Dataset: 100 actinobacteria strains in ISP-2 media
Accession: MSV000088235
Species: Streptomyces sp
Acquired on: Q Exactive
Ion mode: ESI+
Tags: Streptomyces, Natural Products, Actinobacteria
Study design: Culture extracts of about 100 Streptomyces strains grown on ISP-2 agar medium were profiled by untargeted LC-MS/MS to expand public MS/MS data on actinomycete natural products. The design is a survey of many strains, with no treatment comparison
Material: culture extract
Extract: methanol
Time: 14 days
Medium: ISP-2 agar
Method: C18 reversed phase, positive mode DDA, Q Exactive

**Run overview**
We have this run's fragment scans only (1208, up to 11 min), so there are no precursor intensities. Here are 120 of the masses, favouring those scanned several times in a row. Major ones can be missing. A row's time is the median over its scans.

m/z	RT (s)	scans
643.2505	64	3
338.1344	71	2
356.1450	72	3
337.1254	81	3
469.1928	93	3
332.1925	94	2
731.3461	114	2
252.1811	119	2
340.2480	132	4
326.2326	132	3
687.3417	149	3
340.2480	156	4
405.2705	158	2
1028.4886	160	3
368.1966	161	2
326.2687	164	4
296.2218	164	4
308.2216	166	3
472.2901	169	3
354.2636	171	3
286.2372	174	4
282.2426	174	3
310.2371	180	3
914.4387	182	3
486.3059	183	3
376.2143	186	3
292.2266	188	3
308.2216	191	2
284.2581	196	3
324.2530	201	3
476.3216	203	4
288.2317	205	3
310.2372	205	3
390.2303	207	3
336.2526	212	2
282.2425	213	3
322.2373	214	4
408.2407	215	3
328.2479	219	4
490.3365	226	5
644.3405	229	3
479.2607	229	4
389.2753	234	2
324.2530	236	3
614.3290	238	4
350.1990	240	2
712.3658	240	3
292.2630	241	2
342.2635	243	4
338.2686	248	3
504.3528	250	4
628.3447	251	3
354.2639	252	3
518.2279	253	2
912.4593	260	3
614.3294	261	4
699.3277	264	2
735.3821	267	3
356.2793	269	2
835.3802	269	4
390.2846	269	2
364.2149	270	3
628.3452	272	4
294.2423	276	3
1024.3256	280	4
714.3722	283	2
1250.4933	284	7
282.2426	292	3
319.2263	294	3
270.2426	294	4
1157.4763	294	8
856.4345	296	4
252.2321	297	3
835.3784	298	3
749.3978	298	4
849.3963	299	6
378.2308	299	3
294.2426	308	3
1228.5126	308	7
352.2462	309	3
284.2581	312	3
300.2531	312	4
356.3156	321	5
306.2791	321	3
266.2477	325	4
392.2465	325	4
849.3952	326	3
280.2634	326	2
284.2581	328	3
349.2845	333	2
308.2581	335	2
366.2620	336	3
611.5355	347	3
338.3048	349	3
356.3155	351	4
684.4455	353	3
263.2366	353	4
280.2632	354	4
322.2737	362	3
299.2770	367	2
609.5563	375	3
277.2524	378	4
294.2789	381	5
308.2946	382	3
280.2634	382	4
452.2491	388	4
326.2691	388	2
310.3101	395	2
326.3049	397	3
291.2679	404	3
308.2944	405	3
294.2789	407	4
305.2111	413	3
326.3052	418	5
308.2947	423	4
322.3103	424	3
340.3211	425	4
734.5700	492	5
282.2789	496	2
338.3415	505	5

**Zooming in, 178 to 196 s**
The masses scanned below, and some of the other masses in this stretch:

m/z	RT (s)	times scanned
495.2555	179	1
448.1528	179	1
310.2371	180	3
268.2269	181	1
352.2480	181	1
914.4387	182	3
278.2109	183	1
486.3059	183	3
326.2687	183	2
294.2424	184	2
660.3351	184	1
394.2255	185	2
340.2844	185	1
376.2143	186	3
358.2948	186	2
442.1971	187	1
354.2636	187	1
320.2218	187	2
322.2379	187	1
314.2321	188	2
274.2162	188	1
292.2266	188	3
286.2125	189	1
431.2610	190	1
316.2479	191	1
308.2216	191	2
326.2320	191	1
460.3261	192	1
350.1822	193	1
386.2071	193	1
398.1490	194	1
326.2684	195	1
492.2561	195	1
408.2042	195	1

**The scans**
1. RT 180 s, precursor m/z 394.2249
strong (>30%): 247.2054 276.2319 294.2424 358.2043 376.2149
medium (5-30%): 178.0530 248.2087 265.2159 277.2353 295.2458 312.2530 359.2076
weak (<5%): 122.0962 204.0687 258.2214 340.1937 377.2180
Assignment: Precursor loses H2O to 376.2149, 2 H2O to 358.2043. Formula candidates: C20H33N3O3P+ 0.14. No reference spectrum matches.

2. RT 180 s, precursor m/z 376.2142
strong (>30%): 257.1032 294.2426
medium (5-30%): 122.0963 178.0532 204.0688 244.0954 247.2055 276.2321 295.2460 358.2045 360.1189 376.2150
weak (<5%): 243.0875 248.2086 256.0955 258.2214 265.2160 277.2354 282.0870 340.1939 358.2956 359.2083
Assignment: Precursor loses H2O to 358.2045. Small ions: 122.0963 C8H12N+. No confident formula. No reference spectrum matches.

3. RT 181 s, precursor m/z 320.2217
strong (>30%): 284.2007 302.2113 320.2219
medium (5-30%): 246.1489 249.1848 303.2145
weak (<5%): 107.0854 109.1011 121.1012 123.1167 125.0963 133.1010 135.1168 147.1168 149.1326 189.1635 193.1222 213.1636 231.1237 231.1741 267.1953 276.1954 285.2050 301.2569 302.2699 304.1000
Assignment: C19H30NO3+; most likely C19H29NO3 as [M+H]+. No structure assigned. Estimated probability 0.77.
Peak assignments: 189.1635: C14H21+ (C5H9NO3 lost); 246.1489: C15H20NO2+ (C4H10O lost); 249.1848: C16H25O2+ (C3H5NO lost); 267.1953: C16H27O3+ (C3H3N lost); 284.2007: C19H26NO+ (2 H2O lost); 302.2113: C19H28NO2+ (H2O lost); 320.2219: C19H30NO3+ (precursor)
Ranked candidates for C19H29NO3 [M+H]+: CC12CCC3C(CC(O)C4=CC(O)CCC43C)C1CCC(=O)N2 (0.05); CC12CCC3C(CCC4CC(O)CCC43C)C1CC(=NO)C2=O (0.05); CC1(O)C=C2NC(=O)CCC2(C)C2CCC3(C)CC(O)CC3C21 (0.03); other (0.87)

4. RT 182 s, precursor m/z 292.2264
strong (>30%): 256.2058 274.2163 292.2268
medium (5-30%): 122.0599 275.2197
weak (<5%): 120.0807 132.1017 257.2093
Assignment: The ion is C18H30NO2+. Estimated probability 1.00.
Peak assignments: 122.0599: C7H8NO+ (C11H22O lost); 256.2058: C18H26N+ (2 H2O lost); 274.2163: C18H28NO+ (H2O lost); 292.2268: C18H30NO2+ (precursor)

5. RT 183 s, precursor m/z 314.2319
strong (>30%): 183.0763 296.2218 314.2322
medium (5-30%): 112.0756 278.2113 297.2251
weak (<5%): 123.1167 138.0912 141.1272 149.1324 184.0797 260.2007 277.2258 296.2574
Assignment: The ion is C17H32NO4+. Estimated probability 0.99.
Peak assignments: 112.0756: C6H10NO+; 123.1167: C9H15+ (C8H17NO4 lost); 278.2113: C17H28NO2+ (2 H2O lost); 296.2218: C17H30NO3+ (H2O lost); 314.2322: C17H32NO4+ (precursor)

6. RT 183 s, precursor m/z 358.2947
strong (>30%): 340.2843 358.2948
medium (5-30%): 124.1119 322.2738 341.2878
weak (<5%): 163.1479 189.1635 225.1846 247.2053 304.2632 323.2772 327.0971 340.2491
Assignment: The ion is C20H40NO4+. Estimated probability 1.00.
Peak assignments: 124.1119: C8H14N+; 163.1479: C12H19+; 304.2632: C20H34NO+ (3 H2O lost); 322.2738: C20H36NO2+ (2 H2O lost); 340.2843: C20H38NO3+ (H2O lost); 358.2948: C20H40NO4+ (precursor)

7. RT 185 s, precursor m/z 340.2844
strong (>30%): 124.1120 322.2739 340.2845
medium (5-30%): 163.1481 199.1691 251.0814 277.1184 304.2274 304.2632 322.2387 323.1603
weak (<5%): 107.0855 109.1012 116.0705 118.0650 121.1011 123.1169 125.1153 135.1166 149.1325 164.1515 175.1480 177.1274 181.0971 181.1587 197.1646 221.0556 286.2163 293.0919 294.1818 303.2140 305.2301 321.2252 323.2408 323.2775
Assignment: C20H38NO3+; most likely C20H37NO3 as [M+H]+. No structure assigned. Estimated probability 0.73.
Peak assignments: 107.0855: C8H11+; 124.1120: C8H14N+; 163.1481: C12H19+ (C8H19NO3 lost); 199.1691: C12H23O2+ (C8H15NO lost); 304.2632: C20H34NO+ (2 H2O lost); 322.2739: C20H36NO2+ (H2O lost); 340.2845: C20H38NO3+ (precursor)

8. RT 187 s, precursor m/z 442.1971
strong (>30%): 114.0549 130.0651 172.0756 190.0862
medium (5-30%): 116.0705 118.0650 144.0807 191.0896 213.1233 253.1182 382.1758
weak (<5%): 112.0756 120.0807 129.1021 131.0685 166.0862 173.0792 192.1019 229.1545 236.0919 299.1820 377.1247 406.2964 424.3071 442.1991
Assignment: C23H28N3O6+; most likely C23H27N3O6 as [M+H]+. No structure assigned. Estimated probability 0.78.
Peak assignments: 114.0549: C5H8NO2+; 116.0705: C5H10NO2+; 118.0650: C8H8N+; 130.0651: C9H8N+; 144.0807: C10H10N+; 172.0756: C11H10NO+; 190.0862: C11H12NO2+; 213.1233: C10H17N2O3+; 253.1182: C12H17N2O4+ (C11H11NO2 lost); 382.1758: C21H24N3O4+ (C2H4O2 lost); 442.1991: C23H28N3O6+ (precursor)

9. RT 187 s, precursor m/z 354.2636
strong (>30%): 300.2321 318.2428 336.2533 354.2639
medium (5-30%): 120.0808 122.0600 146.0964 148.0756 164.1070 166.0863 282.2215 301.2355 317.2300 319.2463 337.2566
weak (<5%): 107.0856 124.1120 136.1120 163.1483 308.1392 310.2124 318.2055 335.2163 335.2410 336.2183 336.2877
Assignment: C20H36NO4+; most likely C20H35NO4 as [M+H]+. No structure assigned. Estimated probability 0.89.
Peak assignments: 120.0808: C8H10N+; 122.0600: C7H8NO+; 124.1120: C8H14N+; 136.1120: C9H14N+; 146.0964: C10H12N+; 148.0756: C9H10NO+; 164.1070: C10H14NO+ (C10H22O3 lost); 166.0863: C9H12NO2+ (C11H24O2 lost); 282.2215: C20H28N+; 300.2321: C20H30NO+ (3 H2O lost); 318.2428: C20H32NO2+ (2 H2O lost); 336.2533: C20H34NO3+ (H2O lost); 354.2639: C20H36NO4+ (precursor)

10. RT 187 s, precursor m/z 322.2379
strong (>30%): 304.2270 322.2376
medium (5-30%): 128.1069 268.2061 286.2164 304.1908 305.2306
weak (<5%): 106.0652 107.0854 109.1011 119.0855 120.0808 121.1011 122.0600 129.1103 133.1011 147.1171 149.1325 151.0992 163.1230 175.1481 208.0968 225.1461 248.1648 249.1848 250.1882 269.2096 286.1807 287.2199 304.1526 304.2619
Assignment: C19H32NO3+; most likely C19H31NO3 as [M+H]+. No structure assigned. Estimated probability 0.79. Class: Steroids and steroid derivatives.
Peak assignments: 120.0808: C8H10N+; 122.0600: C7H8NO+; 128.1069: C7H14NO+ (C12H18O2 lost); 175.1481: C13H19+ (C6H13NO3 lost); 248.1648: C15H22NO2+ (C4H10O lost); 268.2061: C19H26N+ (3 H2O lost); 286.2164: C19H28NO+ (2 H2O lost); 304.2270: C19H30NO2+ (H2O lost); 322.2376: C19H32NO3+ (precursor)

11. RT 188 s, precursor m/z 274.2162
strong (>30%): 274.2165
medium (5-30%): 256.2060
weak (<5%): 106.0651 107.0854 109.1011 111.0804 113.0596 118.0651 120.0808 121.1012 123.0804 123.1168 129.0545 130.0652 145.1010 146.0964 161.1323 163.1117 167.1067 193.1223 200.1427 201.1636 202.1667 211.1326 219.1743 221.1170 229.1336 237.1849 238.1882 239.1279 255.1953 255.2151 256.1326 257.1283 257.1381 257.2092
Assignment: C18H28NO+; most likely C18H27NO as [M+H]+. No structure assigned. Estimated probability 0.76.
Peak assignments: 106.0651: C7H8N+ (C11H20O lost); 107.0854: C8H11+ (C10H17NO lost); 109.1011: C8H13+ (C10H15NO lost); 111.0804: C7H11O+ (C11H17N lost); 118.0651: C8H8N+ (C10H20O lost); 120.0808: C8H10N+ (C10H18O lost); 121.1012: C9H13+ (C9H15NO lost); 123.0804: C8H11O+ (C10H17N lost); 123.1168: C9H15+ (C9H13NO lost); 130.0652: C9H8N+ (C9H20O lost); 145.1010: C11H13+ (C7H15NO lost); 146.0964: C10H12N+ (C8H16O lost); 161.1323: C12H17+ (C6H11NO lost); 163.1117: C11H15O+ (C7H13N lost); 200.1427: C14H18N+ (C4H10O lost); 201.1636: C15H21+ (C3H7NO lost); 219.1743: C15H23O+ (C3H5N lost); 256.2060: C18H26N+ (H2O lost); 274.2165: C18H28NO+ (precursor)

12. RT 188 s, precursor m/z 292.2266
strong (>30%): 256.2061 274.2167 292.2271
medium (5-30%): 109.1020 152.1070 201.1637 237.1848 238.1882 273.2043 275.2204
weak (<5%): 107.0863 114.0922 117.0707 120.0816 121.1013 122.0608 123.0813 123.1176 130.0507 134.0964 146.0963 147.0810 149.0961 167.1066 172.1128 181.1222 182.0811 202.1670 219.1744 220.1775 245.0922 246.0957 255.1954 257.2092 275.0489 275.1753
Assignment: The ion is C18H30NO2+. Estimated probability 0.99.
Peak assignments: 109.1020: C8H13+ (C10H17NO2 lost); 117.0707: C9H9+ (C9H21NO2 lost); 120.0816: C8H10N+ (C10H20O2 lost); 122.0608: C7H8NO+ (C11H22O lost); 123.1176: C9H15+ (C9H15NO2 lost); 146.0963: C10H12N+ (C8H18O2 lost); 147.0810: C10H11O+ (C8H19NO lost); 149.0961: C10H13O+ (C8H17NO lost); 152.1070: C9H14NO+ (C9H16O lost); 167.1066: C10H15O2+ (C8H15N lost); 201.1637: C15H21+ (C3H9NO2 lost); 219.1744: C15H23O+ (C3H7NO lost); 237.1848: C15H25O2+ (C3H5N lost); 256.2061: C18H26N+ (2 H2O lost); 274.2167: C18H28NO+ (H2O lost); 292.2271: C18H30NO2+ (precursor)

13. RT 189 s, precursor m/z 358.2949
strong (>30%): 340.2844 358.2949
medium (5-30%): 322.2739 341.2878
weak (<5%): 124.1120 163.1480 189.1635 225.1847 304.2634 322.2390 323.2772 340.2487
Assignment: The ion is C20H40NO4+. Estimated probability 1.00.
Peak assignments: 124.1120: C8H14N+; 163.1480: C12H19+; 304.2634: C20H34NO+ (3 H2O lost); 322.2739: C20H36NO2+ (2 H2O lost); 340.2844: C20H38NO3+ (H2O lost); 358.2949: C20H40NO4+ (precursor)

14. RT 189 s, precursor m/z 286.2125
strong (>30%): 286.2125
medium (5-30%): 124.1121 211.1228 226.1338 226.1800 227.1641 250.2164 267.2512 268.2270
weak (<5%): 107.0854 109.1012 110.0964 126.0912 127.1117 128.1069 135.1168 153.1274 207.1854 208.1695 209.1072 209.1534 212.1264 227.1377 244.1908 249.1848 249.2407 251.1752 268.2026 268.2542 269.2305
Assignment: The ion is C14H28N3O3+. A better scan would help confirm this.

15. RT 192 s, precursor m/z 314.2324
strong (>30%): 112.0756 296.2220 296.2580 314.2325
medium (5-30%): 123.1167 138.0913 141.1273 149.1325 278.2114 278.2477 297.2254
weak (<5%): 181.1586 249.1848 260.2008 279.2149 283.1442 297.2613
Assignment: The ion is C17H32NO4+. Estimated probability 0.99.
Peak assignments: 112.0756: C6H10NO+; 123.1167: C9H15+ (C8H17NO4 lost); 138.0913: C8H12NO+ (C9H20O3 lost); 141.1273: C9H17O+ (C8H15NO3 lost); 149.1325: C11H17+ (C6H15NO4 lost); 278.2114: C17H28NO2+ (2 H2O lost); 296.2220: C17H30NO3+ (H2O lost); 314.2325: C17H32NO4+ (precursor)

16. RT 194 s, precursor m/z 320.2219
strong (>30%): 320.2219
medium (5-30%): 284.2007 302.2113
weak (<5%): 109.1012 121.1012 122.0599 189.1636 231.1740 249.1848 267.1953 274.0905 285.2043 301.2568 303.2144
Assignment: C19H30NO3+; most likely C19H29NO3 as [M+H]+. No structure assigned. Estimated probability 0.79.
Peak assignments: 109.1012: C8H13+; 122.0599: C7H8NO+ (C12H22O2 lost); 249.1848: C16H25O2+ (C3H5NO lost); 267.1953: C16H27O3+ (C3H3N lost); 284.2007: C19H26NO+ (2 H2O lost); 302.2113: C19H28NO2+ (H2O lost); 320.2219: C19H30NO3+ (precursor)
Ranked candidates for C19H29NO3 [M+H]+: CC12CCC3C(CC(O)C4=CC(O)CCC43C)C1CCC(=O)N2 (0.05); CC12CCC3C(CCC4CC(O)CCC43C)C1CC(=NO)C2=O (0.05); CC1(O)C=C2NC(=O)CCC2(C)C2CCC3(C)CC(O)CC3C21 (0.03); other (0.87)

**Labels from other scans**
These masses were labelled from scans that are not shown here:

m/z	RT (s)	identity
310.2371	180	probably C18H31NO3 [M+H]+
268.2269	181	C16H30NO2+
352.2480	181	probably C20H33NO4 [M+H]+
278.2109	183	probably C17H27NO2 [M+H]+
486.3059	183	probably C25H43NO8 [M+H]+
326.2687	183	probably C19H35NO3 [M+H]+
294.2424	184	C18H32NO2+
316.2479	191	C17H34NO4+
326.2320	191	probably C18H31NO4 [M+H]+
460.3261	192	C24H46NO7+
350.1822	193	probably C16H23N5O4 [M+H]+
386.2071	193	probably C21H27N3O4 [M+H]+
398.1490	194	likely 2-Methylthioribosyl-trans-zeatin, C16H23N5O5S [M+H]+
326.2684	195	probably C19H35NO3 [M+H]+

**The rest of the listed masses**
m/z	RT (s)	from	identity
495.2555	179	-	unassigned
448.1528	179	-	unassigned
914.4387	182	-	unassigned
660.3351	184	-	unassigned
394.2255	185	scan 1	unassigned
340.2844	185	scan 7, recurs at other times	probably C20H37NO3 [M+H]+ (perhaps background, or a peak's tail)
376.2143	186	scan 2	unassigned
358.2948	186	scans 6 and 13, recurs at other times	C20H40NO4+ (perhaps background, or a peak's tail)
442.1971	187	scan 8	probably C23H27N3O6 [M+H]+
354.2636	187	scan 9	probably C20H35NO4 [M+H]+
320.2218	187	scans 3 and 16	probably C19H29NO3 [M+H]+
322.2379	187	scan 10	probably C19H31NO3 [M+H]+
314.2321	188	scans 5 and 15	C17H32NO4+
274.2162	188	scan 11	probably C18H27NO [M+H]+
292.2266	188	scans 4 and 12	C18H30NO2+
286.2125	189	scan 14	probably C14H28N3O3+
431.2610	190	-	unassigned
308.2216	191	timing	probably [M+H-H2O]+ of the molecule that gives 326.2320 (C18H31NO4)
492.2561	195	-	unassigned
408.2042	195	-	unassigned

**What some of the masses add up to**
- At 191 s, 2 masses probably come from one molecule, C18H31NO4: 326.2320 [M+H]+ and 308.2216 [M+H-H2O]+.